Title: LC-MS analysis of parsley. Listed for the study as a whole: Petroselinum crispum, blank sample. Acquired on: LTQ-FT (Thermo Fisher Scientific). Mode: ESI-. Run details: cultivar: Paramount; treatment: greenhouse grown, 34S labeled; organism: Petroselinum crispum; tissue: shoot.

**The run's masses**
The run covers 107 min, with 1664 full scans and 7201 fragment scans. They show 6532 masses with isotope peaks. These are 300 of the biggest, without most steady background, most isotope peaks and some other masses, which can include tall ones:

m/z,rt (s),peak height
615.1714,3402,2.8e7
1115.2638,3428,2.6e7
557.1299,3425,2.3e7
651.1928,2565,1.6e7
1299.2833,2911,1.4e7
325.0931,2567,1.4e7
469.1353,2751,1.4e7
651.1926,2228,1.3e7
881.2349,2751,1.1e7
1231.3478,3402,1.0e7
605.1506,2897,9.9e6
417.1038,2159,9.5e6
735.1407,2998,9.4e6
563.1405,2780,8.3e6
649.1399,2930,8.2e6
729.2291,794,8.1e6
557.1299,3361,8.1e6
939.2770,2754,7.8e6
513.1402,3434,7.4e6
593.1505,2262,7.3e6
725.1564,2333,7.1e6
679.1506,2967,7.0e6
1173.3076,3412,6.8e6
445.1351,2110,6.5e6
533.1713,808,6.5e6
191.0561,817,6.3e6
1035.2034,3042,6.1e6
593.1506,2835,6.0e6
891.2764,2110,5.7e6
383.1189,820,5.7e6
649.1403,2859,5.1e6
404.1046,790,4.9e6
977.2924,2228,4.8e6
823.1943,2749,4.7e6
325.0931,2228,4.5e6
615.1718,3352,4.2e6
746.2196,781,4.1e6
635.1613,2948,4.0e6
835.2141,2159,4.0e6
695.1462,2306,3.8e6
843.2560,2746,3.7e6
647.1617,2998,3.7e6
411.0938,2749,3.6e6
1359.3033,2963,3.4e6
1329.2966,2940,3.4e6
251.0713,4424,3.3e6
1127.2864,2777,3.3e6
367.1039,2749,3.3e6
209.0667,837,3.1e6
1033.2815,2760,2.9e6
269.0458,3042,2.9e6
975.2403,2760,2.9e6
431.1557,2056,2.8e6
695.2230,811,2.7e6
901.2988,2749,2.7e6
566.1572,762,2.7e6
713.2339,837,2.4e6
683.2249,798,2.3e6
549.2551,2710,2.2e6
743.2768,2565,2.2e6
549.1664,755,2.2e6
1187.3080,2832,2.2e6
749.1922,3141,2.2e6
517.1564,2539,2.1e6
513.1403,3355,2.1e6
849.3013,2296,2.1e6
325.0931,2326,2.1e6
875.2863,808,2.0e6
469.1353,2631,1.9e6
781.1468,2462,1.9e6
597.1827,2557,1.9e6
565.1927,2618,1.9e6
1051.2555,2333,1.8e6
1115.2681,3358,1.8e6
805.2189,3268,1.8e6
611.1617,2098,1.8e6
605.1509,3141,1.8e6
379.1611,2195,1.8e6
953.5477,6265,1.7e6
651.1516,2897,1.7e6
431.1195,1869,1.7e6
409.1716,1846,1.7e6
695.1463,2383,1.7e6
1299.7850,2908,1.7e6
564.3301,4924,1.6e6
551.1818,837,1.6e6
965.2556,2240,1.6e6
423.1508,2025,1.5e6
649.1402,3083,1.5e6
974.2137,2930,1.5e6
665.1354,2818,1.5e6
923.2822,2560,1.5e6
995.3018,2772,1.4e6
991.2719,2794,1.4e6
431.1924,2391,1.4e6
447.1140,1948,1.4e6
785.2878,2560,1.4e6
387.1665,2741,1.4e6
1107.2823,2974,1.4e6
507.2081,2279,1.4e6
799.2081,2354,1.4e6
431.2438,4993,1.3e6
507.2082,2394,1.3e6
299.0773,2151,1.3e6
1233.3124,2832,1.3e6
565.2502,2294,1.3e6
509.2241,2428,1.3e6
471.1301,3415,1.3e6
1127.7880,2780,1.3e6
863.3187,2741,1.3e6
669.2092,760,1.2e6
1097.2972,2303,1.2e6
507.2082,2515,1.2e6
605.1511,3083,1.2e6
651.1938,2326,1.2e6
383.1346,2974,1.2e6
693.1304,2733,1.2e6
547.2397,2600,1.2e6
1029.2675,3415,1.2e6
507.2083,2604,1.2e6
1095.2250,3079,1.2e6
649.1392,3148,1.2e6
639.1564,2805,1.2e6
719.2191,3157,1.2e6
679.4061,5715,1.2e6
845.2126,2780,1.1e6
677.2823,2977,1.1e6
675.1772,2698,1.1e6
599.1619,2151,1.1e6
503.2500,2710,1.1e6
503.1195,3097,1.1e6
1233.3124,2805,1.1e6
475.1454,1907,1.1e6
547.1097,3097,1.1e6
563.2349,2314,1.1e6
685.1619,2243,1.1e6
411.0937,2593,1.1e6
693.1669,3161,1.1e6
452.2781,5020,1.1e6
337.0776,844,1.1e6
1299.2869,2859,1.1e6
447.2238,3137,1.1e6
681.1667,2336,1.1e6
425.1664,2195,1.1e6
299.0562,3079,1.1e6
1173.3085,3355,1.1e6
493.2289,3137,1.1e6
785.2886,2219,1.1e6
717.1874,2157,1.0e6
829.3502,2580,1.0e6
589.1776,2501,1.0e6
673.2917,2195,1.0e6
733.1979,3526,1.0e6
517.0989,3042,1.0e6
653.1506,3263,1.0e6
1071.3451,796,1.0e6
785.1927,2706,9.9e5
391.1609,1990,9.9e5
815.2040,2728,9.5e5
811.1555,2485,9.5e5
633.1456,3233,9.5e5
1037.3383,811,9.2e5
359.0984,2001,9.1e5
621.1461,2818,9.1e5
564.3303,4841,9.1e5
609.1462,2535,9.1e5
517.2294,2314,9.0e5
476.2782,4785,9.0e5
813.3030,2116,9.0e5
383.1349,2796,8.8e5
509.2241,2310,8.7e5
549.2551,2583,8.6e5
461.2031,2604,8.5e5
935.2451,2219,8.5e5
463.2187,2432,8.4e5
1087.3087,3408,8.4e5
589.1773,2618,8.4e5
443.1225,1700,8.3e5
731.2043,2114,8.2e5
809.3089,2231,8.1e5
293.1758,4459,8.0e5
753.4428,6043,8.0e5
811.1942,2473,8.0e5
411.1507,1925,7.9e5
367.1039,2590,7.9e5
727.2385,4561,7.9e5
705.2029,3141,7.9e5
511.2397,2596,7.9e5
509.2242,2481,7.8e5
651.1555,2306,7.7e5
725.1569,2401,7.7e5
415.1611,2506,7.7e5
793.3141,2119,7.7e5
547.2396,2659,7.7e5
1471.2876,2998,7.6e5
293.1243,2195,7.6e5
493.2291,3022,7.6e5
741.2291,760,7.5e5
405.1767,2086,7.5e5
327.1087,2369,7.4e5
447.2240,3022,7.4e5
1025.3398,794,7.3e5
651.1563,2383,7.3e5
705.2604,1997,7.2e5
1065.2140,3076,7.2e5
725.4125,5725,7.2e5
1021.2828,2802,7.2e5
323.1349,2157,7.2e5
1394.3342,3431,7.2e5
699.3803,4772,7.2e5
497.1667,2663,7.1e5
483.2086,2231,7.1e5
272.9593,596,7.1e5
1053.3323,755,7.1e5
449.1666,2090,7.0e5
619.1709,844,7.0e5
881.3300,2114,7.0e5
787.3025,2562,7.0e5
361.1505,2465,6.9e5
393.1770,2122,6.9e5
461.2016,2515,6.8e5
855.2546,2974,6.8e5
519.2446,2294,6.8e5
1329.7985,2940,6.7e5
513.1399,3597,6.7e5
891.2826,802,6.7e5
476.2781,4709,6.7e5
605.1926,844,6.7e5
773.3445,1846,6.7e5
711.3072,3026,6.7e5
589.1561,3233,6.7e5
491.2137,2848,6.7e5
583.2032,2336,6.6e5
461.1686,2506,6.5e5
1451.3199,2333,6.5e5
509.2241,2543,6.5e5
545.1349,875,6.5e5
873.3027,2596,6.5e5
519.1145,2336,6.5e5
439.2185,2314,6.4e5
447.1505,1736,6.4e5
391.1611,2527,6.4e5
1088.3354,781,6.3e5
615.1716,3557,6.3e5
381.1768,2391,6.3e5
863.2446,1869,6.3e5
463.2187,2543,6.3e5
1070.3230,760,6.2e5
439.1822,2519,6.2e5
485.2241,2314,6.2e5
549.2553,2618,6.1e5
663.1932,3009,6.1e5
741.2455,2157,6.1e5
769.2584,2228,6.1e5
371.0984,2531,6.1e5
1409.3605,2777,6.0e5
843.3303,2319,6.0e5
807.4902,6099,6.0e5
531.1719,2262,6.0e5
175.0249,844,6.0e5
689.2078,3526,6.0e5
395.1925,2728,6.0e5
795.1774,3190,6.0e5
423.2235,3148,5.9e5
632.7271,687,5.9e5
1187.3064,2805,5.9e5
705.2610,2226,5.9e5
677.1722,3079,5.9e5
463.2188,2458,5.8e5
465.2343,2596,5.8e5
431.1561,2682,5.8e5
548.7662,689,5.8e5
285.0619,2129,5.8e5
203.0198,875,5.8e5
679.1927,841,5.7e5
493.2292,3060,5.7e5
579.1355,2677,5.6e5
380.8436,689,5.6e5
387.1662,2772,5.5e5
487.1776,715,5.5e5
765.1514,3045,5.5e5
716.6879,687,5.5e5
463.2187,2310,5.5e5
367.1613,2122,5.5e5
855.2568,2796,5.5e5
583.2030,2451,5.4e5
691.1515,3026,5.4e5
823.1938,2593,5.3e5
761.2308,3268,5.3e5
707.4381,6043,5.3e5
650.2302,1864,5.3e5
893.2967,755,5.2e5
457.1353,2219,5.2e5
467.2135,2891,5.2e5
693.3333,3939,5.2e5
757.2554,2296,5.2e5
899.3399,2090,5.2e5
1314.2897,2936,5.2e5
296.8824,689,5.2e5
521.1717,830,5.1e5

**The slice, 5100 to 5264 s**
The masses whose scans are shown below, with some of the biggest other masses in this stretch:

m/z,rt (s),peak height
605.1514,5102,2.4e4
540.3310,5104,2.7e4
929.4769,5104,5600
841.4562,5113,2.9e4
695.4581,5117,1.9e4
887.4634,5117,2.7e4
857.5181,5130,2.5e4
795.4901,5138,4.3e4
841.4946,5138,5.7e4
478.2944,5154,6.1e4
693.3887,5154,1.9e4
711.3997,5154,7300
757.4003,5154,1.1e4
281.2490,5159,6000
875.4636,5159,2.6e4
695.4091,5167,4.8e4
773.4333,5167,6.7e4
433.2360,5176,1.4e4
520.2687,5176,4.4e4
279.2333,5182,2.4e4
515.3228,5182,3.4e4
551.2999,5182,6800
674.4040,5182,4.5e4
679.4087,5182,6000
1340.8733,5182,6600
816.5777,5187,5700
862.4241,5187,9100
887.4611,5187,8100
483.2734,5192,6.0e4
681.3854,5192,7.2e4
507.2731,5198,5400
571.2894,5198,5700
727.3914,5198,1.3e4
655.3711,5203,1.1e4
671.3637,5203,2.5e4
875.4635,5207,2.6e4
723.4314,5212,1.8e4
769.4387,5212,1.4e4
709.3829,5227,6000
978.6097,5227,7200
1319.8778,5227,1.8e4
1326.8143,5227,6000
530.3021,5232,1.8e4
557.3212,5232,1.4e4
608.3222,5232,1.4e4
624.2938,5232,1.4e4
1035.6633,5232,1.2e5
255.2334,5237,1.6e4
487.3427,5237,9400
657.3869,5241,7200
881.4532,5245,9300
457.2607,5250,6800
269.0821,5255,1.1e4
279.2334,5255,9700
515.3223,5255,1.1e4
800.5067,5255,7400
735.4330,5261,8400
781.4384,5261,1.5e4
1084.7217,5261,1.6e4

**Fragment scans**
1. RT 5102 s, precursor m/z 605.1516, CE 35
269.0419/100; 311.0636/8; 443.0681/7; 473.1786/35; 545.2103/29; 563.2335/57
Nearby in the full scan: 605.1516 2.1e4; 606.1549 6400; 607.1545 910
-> Tentative composition C28H29O15-. This scan alone may not settle the call.

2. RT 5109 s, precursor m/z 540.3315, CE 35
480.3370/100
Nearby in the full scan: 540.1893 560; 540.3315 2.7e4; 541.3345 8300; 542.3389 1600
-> Tentative composition C25H51NO9P-. This scan alone may not settle the call. Some main peaks are unassigned, so the spectrum may be mixed.

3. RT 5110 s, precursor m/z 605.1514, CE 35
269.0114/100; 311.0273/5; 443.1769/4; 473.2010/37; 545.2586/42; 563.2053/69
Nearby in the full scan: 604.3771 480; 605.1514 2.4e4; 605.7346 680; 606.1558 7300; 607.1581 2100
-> Tentative composition C28H29O15-. This scan alone may not settle the call. Some main peaks are unassigned, so the spectrum may be mixed.

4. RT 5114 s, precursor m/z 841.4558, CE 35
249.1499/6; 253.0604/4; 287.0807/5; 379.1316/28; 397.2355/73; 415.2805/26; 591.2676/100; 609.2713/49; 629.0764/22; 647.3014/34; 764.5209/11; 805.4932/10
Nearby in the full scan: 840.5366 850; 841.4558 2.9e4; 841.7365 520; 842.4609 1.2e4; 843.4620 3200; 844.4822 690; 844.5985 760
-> Tentative composition C43H69O16-. Another ion of the same compound would help confirm this.

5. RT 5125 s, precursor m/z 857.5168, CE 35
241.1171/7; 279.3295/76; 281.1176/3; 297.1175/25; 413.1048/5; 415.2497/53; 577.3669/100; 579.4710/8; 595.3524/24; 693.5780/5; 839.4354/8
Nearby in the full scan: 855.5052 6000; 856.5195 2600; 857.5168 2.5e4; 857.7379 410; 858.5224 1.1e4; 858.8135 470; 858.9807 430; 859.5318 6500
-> Tentative composition C45H78O13P-. This scan alone may not settle the call.
Peaks:
- m/z 577.3669 C33H54O6P-
- m/z 415.2497 C25H35O5-

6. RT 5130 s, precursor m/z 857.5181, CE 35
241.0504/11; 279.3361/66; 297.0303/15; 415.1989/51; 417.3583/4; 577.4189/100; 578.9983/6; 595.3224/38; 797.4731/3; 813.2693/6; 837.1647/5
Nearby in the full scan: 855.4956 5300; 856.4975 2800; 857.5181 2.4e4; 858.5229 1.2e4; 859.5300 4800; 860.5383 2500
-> Tentative composition C45H78O13P-. This scan alone may not settle the call.

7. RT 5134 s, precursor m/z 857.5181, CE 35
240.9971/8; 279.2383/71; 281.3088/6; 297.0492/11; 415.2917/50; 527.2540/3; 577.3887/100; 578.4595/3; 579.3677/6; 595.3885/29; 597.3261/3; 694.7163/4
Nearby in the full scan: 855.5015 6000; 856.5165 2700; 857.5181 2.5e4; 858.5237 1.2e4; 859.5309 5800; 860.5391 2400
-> Tentative composition C45H78O13P-.

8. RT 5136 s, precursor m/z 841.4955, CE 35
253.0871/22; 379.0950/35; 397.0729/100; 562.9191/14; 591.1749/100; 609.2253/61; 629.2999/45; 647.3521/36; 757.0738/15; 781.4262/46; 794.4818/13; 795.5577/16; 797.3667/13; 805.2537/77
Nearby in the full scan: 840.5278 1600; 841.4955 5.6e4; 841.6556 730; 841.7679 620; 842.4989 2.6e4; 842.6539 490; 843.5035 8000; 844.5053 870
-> Tentative composition C44H73O15-. Another ion of the same compound would help confirm this. Some main peaks are unassigned, so the spectrum may be mixed.

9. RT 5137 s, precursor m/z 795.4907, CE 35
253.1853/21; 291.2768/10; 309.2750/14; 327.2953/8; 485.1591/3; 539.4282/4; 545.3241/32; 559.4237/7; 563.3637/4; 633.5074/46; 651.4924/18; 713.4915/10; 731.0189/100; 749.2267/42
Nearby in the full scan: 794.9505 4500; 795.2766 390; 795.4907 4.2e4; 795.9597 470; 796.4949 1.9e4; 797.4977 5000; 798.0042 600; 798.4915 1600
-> Tentative composition C43H71O13-. This scan alone may not settle the call. Some main peaks are unassigned, so the spectrum may be mixed.

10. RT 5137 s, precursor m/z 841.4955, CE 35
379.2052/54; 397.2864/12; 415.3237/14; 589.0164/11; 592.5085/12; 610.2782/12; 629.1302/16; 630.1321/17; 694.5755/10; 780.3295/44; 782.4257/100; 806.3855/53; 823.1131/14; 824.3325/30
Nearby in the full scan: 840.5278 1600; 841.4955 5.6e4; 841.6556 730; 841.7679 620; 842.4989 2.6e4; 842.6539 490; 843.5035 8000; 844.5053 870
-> Tentative composition C44H73O15-. Another ion of the same compound would help confirm this. Some main peaks are unassigned, so the spectrum may be mixed.

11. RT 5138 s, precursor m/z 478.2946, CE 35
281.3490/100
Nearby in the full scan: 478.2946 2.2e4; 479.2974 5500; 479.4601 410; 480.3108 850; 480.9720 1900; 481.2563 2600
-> Tentative composition C23H45NO7P-. This scan alone may not settle the call. Some main peaks are unassigned, so the spectrum may be mixed.

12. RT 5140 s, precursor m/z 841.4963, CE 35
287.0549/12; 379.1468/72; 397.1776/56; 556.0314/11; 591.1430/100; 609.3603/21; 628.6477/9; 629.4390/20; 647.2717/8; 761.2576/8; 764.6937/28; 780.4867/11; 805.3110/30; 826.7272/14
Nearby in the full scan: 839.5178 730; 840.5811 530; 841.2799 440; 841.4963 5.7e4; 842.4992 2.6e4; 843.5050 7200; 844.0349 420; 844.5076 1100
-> Tentative composition C44H73O15-. Another ion of the same compound would help confirm this.

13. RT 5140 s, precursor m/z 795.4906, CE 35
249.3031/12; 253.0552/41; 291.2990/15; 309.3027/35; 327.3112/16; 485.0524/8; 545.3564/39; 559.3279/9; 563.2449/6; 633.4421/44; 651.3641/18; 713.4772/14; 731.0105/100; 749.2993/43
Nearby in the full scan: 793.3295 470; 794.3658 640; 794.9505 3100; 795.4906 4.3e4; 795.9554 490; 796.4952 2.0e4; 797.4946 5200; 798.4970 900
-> Tentative composition C43H71O13-. This scan alone may not settle the call. Some main peaks are unassigned, so the spectrum may be mixed.

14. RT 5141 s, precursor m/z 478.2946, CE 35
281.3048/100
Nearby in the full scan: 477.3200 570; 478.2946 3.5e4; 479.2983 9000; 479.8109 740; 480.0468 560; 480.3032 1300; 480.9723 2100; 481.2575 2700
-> Tentative composition C23H45NO7P-. This scan alone may not settle the call.

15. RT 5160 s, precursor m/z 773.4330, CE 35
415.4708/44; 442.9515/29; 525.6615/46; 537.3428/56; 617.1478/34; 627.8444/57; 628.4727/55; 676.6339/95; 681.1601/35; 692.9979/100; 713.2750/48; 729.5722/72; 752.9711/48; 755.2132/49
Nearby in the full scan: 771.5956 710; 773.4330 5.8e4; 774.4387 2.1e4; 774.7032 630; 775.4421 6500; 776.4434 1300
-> Tentative composition C39H65O15-. Some main peaks are unassigned, so the spectrum may be mixed.

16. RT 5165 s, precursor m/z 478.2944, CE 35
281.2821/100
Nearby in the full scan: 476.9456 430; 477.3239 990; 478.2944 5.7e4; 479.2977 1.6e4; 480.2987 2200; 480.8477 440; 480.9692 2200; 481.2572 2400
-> Tentative composition C23H45NO7P-. This scan alone may not settle the call.

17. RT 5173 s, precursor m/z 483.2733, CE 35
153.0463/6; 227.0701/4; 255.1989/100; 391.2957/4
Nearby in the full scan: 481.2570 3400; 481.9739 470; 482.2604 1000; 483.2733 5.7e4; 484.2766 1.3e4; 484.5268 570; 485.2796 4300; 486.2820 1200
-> Tentative composition C22H44O9P-. This scan alone may not settle the call.

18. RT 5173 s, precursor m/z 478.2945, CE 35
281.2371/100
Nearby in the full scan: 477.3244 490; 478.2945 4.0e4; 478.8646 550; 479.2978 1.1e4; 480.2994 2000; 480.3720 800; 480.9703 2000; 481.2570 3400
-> Tentatively the lipid LPE 18:1 (C23H46NO7P, [M-H]-).

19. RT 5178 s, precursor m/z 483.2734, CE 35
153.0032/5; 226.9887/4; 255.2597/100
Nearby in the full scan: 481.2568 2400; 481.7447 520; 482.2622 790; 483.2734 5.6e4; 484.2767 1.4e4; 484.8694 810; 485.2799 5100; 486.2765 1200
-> Tentative composition C22H44O9P-. This scan alone may not settle the call. Some main peaks are unassigned, so the spectrum may be mixed.

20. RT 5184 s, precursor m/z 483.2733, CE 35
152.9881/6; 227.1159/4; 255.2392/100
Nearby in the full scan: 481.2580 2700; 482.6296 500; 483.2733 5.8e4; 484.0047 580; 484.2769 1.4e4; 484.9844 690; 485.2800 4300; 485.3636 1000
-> Tentative composition C22H44O9P-. This scan alone may not settle the call. Some main peaks are unassigned, so the spectrum may be mixed.

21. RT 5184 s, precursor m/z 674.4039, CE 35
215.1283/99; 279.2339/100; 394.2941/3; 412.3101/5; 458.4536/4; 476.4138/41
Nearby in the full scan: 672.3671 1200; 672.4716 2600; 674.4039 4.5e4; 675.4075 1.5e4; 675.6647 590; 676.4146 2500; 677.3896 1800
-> Formula candidates: C34H61NO10P-, score 0.88. Top candidate: [M-H]- of C34H62NO10P. Assuming C34H61NO10P-: peaks explained: 279.2339 C18H31O2-, 215.1283 C11H19O4-. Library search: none.

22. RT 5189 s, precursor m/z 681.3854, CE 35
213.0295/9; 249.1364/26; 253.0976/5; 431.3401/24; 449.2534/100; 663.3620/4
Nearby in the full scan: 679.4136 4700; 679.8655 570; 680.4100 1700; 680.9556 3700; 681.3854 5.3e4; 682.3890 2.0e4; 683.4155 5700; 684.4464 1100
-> Tentative composition C36H57O12-.
Peaks:
- m/z 449.2534 C25H37O7-

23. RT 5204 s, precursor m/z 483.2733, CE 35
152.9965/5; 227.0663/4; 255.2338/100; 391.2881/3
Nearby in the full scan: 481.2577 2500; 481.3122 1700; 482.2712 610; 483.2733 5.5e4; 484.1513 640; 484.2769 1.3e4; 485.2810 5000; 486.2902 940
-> Tentatively the lipid LPG 16:0 (C22H45O9P, [M-H]-).
Peaks:
- m/z 255.2338 C16H31O2-
- m/z 152.9965 C3H6O5P-

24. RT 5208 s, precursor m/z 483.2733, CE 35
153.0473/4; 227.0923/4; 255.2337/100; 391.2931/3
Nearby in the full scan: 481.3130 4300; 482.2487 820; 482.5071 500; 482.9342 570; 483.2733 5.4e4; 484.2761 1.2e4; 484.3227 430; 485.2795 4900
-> Tentatively the lipid LPG 16:0 (C22H45O9P, [M-H]-). This scan alone may not settle the call.
Peaks:
- m/z 255.2337 C16H31O2-

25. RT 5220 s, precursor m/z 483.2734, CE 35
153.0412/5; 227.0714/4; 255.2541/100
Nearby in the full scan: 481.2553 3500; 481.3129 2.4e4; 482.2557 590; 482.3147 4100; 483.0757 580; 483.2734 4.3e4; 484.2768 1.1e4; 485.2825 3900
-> The ion is C22H44O9P-. This scan alone may not settle the call. Some main peaks are unassigned, so the spectrum may be mixed.

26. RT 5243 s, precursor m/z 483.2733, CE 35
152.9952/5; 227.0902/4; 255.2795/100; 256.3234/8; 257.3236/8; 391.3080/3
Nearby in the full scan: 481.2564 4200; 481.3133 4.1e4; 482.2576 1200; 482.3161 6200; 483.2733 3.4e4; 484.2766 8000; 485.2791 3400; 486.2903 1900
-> Tentative composition C22H44O9P-. This scan alone may not settle the call. Some main peaks are unassigned, so the spectrum may be mixed.

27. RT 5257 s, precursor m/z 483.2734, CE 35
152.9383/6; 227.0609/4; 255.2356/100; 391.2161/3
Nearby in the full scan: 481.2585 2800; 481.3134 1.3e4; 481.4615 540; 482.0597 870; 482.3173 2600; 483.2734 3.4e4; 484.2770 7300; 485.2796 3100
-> Tentative composition C22H44O9P-. This scan alone may not settle the call. Some main peaks are unassigned, so the spectrum may be mixed.

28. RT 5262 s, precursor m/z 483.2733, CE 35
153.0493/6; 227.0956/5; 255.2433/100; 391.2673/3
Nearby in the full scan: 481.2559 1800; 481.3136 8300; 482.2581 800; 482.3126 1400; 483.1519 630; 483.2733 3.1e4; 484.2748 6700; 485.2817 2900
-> Tentative composition C22H44O9P-. This scan alone may not settle the call. Some main peaks are unassigned, so the spectrum may be mixed.

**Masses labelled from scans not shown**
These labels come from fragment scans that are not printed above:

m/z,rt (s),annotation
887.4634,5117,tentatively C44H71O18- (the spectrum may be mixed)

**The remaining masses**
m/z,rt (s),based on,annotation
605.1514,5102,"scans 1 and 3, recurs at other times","tentatively C28H29O15- (perhaps background, or a peak's tail)"
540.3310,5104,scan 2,tentatively C25H51NO9P- (the spectrum may be mixed)
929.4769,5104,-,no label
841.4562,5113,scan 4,tentatively C43H69O16-
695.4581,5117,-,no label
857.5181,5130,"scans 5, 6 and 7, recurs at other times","tentatively C45H78O13P- (perhaps background, or a peak's tail)"
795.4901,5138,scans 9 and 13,tentatively C43H71O13- (the spectrum may be mixed)
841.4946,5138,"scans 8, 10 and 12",tentatively C44H73O15- (the spectrum may be mixed)
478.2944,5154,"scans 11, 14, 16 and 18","tentatively LPE 18:1, C23H46NO7P [M-H]-"
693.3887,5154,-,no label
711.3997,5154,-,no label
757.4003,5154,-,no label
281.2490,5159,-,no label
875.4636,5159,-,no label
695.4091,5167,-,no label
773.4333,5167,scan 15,tentatively C39H65O15- (the spectrum may be mixed)
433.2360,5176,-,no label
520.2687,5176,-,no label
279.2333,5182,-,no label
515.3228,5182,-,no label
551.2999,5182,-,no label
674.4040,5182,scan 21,no label
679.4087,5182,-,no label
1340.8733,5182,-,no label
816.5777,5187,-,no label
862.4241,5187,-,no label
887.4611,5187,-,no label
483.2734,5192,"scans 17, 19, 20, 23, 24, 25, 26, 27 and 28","tentatively LPG 16:0, C22H45O9P [M-H]-"
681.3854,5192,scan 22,tentatively C36H57O12-
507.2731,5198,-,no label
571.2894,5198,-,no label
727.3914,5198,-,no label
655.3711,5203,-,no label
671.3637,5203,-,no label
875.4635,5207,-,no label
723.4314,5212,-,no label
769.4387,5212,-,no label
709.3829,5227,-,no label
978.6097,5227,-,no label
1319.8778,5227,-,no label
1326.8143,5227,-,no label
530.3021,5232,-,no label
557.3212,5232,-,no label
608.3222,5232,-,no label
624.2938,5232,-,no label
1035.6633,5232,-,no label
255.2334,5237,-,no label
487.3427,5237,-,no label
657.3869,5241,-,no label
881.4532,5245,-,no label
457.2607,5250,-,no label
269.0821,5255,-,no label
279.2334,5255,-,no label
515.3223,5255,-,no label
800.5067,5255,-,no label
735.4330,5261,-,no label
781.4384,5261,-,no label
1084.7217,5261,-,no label